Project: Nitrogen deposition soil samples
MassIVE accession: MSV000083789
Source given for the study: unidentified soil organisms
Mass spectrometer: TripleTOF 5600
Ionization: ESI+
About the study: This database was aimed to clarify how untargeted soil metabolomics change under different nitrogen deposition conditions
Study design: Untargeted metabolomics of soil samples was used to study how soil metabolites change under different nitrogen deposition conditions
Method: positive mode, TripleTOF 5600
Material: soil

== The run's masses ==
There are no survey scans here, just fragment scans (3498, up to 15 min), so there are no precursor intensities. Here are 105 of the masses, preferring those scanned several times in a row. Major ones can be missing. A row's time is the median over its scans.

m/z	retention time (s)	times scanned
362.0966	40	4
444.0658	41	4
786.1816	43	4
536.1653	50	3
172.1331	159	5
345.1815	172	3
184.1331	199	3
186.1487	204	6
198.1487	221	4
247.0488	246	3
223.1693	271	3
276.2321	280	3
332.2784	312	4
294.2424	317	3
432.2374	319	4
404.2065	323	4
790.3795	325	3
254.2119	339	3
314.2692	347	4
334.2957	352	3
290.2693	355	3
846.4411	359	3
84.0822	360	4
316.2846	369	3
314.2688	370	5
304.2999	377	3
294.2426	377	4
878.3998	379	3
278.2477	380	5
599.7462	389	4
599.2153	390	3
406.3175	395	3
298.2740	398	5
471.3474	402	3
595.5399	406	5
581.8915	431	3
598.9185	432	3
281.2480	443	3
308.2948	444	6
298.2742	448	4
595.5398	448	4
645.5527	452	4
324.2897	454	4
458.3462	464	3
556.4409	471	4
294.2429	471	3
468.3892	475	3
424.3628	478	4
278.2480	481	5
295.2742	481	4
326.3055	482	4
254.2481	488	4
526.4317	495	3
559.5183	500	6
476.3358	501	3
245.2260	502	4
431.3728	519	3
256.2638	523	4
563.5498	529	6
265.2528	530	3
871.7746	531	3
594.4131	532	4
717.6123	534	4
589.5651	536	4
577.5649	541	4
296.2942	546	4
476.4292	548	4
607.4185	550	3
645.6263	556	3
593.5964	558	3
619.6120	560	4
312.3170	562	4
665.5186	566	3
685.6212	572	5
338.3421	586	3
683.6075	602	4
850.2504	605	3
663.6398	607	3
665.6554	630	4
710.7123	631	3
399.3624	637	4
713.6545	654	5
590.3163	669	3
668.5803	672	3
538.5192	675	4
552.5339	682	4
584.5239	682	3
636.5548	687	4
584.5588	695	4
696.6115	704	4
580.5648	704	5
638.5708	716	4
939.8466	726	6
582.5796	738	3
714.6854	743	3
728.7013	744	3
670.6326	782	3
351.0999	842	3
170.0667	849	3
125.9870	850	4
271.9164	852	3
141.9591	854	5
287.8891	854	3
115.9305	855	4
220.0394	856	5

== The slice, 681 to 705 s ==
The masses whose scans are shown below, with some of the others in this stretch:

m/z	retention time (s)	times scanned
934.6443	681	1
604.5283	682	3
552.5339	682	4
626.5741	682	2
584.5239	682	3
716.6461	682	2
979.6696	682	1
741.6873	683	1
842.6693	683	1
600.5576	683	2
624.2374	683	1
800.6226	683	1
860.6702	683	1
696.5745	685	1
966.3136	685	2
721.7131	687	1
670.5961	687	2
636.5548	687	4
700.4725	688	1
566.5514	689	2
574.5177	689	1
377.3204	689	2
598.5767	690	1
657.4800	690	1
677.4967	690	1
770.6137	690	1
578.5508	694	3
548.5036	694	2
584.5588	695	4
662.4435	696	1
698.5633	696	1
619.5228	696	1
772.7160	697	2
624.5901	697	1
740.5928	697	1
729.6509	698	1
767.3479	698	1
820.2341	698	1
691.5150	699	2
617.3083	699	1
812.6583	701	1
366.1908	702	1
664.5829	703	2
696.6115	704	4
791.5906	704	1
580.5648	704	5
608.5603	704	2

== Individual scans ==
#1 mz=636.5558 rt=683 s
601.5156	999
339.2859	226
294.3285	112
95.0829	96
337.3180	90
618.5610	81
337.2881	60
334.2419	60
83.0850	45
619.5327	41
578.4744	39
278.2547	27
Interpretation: Likely formula C39H70O5 ([M+NH4]+, ion C39H74NO5+). Estimated probability 0.93. Class: Glycerolipids.

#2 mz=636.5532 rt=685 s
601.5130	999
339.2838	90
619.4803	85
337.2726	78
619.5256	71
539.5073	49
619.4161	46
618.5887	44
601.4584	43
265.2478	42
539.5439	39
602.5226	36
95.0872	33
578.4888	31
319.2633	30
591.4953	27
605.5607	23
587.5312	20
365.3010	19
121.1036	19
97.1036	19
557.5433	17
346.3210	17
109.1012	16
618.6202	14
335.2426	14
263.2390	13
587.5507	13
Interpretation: Mass differences fit H2O + NH3 to 601.5130. The ion is C39H74NO5+. A better scan would help confirm this.

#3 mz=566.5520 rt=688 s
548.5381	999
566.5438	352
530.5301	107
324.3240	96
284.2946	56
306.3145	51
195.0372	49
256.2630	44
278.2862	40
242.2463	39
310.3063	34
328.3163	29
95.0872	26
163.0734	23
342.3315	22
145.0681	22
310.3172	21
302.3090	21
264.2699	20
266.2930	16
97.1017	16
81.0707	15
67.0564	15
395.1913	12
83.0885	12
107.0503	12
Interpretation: Fragments: 548.5381 C36H70NO2+, 530.5301 C36H68NO+, 324.3240 C21H42NO+, 284.2946 C18H38NO+. Likely formula C36H71NO3 ([M+H]+, ion C36H72NO3+). Estimated probability 0.97.

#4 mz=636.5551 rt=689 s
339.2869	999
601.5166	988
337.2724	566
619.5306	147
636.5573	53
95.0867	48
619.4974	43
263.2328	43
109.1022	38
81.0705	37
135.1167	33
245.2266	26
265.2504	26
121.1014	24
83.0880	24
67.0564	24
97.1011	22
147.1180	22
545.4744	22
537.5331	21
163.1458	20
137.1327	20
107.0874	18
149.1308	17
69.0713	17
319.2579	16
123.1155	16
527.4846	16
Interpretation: Fragment formulas: 601.5166 C39H69O4+, 339.2869 C21H39O3+, 337.2724 C21H37O3+. Level 3: DG 18:1_18:2 | C39H70O5 | [M+NH4]+. Double-bond positions are not determined.

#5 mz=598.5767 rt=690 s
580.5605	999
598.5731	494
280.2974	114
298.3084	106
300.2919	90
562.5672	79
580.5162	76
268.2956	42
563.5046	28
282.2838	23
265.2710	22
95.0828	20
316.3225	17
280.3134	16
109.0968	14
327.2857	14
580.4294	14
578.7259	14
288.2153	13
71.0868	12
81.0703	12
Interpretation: The ion is C37H76NO4+. A better scan would help confirm this.

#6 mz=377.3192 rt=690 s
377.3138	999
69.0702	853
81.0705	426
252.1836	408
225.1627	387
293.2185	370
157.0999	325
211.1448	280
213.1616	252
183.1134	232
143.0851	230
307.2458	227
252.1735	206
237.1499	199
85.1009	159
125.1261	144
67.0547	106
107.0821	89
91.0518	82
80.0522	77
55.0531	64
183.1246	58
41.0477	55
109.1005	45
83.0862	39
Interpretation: Low-mass fragments fit 85.1009 C6H13+, 81.0705 C6H9+, 69.0702 C5H9+, 67.0547 C5H7+, 55.0531 C4H7+.

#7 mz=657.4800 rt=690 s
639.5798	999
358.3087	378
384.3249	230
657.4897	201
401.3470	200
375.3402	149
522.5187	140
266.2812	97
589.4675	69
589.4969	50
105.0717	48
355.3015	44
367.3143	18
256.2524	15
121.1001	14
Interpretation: Comes out with scan 4, and the two masses fit one molecule, C39H70O5, as [M+NH4]+ there and [M+K]+ here. That would make the ion C39H70KO5+.

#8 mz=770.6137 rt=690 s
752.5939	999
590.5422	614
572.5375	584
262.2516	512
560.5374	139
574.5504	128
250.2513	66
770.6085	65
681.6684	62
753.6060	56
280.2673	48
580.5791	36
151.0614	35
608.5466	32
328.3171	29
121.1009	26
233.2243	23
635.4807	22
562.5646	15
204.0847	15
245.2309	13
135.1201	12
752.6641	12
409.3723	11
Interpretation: The ion is C44H84NO9+. Estimated probability 0.97. Class: Sphingolipids.

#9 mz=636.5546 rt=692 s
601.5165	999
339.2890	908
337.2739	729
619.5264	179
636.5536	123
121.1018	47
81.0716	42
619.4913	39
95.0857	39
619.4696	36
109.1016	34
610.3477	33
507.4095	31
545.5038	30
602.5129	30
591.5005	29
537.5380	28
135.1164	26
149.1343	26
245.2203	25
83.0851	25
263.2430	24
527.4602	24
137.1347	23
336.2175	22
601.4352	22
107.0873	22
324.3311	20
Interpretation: Peaks explained: 601.5165 C39H69O4+, 339.2890 C21H39O3+, 337.2739 C21H37O3+. Lipid: DG 18:1_18:2 (C39H70O5, [M+NH4]+). Double-bond positions are not determined.

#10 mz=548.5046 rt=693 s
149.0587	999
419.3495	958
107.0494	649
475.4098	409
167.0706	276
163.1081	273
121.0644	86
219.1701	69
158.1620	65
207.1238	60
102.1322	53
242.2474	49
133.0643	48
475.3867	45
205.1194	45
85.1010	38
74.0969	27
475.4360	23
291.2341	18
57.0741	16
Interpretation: Fragments: 419.3495 C27H47O3+, 149.0587 C9H9O2+. [M+NH4]+ of C35H62O3; probably Irganox 1076, CCCCCCCCCCCCCCCCCCOC(=O)CCc1cc(C(C)(C)C)c(O)c(C(C)(C)C)c1 or a near isomer. Estimated probability 0.79. Class: Fatty Acyls.

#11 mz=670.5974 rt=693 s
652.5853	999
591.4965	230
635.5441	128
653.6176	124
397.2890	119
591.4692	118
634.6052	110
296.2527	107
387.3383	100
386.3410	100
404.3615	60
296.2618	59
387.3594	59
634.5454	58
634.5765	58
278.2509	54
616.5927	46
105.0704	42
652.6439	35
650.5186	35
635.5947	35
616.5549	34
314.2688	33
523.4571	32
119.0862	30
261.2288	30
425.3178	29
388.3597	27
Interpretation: The ion is C40H80NO6+. Estimated probability 0.91.

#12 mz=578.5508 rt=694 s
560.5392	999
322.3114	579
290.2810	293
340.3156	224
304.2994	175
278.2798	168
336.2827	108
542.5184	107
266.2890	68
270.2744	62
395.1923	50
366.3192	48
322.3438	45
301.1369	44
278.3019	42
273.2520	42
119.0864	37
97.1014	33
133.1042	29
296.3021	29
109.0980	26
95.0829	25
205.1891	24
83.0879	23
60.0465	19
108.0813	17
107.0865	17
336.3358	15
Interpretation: Mass differences fit H2O to 560.5392. Probably Cer 37:2;O2, C37H71NO3, as [M+H]+. A better scan would help confirm this. Estimated probability 0.83.

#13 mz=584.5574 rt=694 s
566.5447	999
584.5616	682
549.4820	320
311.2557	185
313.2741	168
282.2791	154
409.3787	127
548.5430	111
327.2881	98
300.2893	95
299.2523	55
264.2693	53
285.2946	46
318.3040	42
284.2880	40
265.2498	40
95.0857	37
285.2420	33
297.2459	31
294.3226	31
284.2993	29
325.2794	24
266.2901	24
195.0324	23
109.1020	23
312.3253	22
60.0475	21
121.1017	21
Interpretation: Mass differences fit H2O to 566.5447. The ion is C36H74NO4+. A better scan would help confirm this.

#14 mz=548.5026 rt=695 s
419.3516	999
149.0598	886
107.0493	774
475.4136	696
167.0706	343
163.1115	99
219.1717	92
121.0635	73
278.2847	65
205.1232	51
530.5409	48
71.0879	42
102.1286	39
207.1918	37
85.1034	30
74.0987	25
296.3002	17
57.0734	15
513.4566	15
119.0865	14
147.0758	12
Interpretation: [M+NH4]+ of C35H62O3; probably Irganox 1076, CCCCCCCCCCCCCCCCCCOC(=O)CCc1cc(C(C)(C)C)c(O)c(C(C)(C)C)c1 or a near isomer. Estimated probability 0.76. Class: Fatty Acyls.

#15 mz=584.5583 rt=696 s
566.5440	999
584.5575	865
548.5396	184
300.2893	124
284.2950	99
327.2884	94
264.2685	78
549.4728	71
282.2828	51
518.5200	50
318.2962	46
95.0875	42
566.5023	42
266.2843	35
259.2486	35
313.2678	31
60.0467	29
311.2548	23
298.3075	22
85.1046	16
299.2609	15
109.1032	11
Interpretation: Mass differences fit H2O to 566.5440, 2 H2O to 548.5396. The ion is C36H74NO4+. A better scan would help confirm this.

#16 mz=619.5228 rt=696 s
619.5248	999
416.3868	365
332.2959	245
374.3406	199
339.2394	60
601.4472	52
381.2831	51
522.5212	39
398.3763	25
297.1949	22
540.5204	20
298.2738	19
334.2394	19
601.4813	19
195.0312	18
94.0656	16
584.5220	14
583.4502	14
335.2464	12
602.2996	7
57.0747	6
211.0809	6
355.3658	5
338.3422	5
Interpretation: Likely formula C41H66N2O2 ([M+H]+, ion C41H67N2O2+). Estimated probability 0.91. Class: Benzene and substituted derivatives.
Candidates for C41H66N2O2 [M+H]+, with the chance of each: CCCCCCCCCCCCCCCC(=O)N(C(=O)Nc1c(C(C)C)cccc1C(C)C)c1c(C(C)C)cccc1C(C)C (in silico), p=0.16 | something else, p=0.84

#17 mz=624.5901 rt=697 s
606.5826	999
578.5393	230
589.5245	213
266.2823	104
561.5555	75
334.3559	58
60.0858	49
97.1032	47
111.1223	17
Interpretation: Mass differences fit H2O to 606.5826. Probably Cer 39:1;O3, C39H77NO4, as [M+H]+. Estimated probability 0.76.

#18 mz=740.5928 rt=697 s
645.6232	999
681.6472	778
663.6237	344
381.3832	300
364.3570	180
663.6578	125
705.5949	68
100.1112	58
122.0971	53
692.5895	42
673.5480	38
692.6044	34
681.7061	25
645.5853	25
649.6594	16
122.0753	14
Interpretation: Low-mass fragments fit 122.0971 C8H12N+, 100.1112 C6H14N+.

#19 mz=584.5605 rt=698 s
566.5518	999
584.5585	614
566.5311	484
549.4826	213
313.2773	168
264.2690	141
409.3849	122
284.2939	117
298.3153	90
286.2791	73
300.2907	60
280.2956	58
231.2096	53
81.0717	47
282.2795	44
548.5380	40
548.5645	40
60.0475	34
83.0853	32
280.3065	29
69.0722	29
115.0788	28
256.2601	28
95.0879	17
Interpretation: Mass differences fit H2O to 566.5518. Likely formula C36H73NO4 ([M+H]+, ion C36H74NO4+). Estimated probability 0.94. Class: Sphingolipids.

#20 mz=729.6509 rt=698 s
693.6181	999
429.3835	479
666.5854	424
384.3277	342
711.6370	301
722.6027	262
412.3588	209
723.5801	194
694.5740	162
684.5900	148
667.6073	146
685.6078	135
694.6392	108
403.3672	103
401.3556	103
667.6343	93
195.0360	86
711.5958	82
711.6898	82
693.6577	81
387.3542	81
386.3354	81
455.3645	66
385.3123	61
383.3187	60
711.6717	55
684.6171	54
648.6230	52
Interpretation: Mass differences fit H2O to 711.6370, C2H7N to 684.5900.

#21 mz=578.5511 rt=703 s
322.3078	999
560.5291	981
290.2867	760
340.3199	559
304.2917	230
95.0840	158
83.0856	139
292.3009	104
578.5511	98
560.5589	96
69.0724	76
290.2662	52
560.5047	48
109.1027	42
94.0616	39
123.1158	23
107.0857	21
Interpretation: Assigned product ions: 340.3199 C21H42NO2+, 322.3078 C21H40NO+, 290.2867 C20H36N+. Likely formula C37H71NO3 ([M+H]+, ion C37H72NO3+). Estimated probability 0.84.

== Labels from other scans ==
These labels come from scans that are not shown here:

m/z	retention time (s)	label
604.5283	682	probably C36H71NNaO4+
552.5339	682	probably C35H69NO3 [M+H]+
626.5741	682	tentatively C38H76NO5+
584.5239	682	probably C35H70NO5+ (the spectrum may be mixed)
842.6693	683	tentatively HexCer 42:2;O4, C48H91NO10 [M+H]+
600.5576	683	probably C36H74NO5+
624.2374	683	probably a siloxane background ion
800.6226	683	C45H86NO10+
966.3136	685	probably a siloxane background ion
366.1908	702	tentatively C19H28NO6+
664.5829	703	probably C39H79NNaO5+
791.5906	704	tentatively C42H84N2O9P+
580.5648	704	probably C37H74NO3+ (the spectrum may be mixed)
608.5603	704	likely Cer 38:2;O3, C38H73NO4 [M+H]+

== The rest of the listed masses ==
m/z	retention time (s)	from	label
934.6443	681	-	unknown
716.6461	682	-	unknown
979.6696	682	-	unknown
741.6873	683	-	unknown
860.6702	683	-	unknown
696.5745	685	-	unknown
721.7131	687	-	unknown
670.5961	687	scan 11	C40H80NO6+
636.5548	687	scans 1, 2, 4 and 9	DG 18:1_18:2, C39H70O5 [M+NH4]+
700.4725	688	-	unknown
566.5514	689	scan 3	probably C36H71NO3 [M+H]+
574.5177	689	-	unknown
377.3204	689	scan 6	unknown
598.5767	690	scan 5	probably C37H76NO4+
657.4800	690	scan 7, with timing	probably [M+K]+ of the molecule that gives 636.5548 (DG 18:1_18:2)
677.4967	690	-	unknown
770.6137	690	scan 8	C44H84NO9+
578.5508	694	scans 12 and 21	likely Cer 37:2;O2, C37H71NO3 [M+H]+
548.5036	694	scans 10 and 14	likely Irganox 1076 or an isomer, C35H62O3 [M+NH4]+, usually a lab contaminant
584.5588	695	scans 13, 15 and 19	probably C36H73NO4 [M+H]+
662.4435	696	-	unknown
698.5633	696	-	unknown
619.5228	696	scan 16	probably C41H66N2O2 [M+H]+
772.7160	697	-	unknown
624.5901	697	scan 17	likely Cer 39:1;O3, C39H77NO4 [M+H]+
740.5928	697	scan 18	unknown
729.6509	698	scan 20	unknown
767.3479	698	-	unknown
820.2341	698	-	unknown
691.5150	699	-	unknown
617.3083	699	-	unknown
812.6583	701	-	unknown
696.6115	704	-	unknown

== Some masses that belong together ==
- At 687 s, 2 masses probably come from one molecule, DG 18:1_18:2 (C39H70O5): 636.5548 [M+NH4]+ and 657.4800 [M+K]+.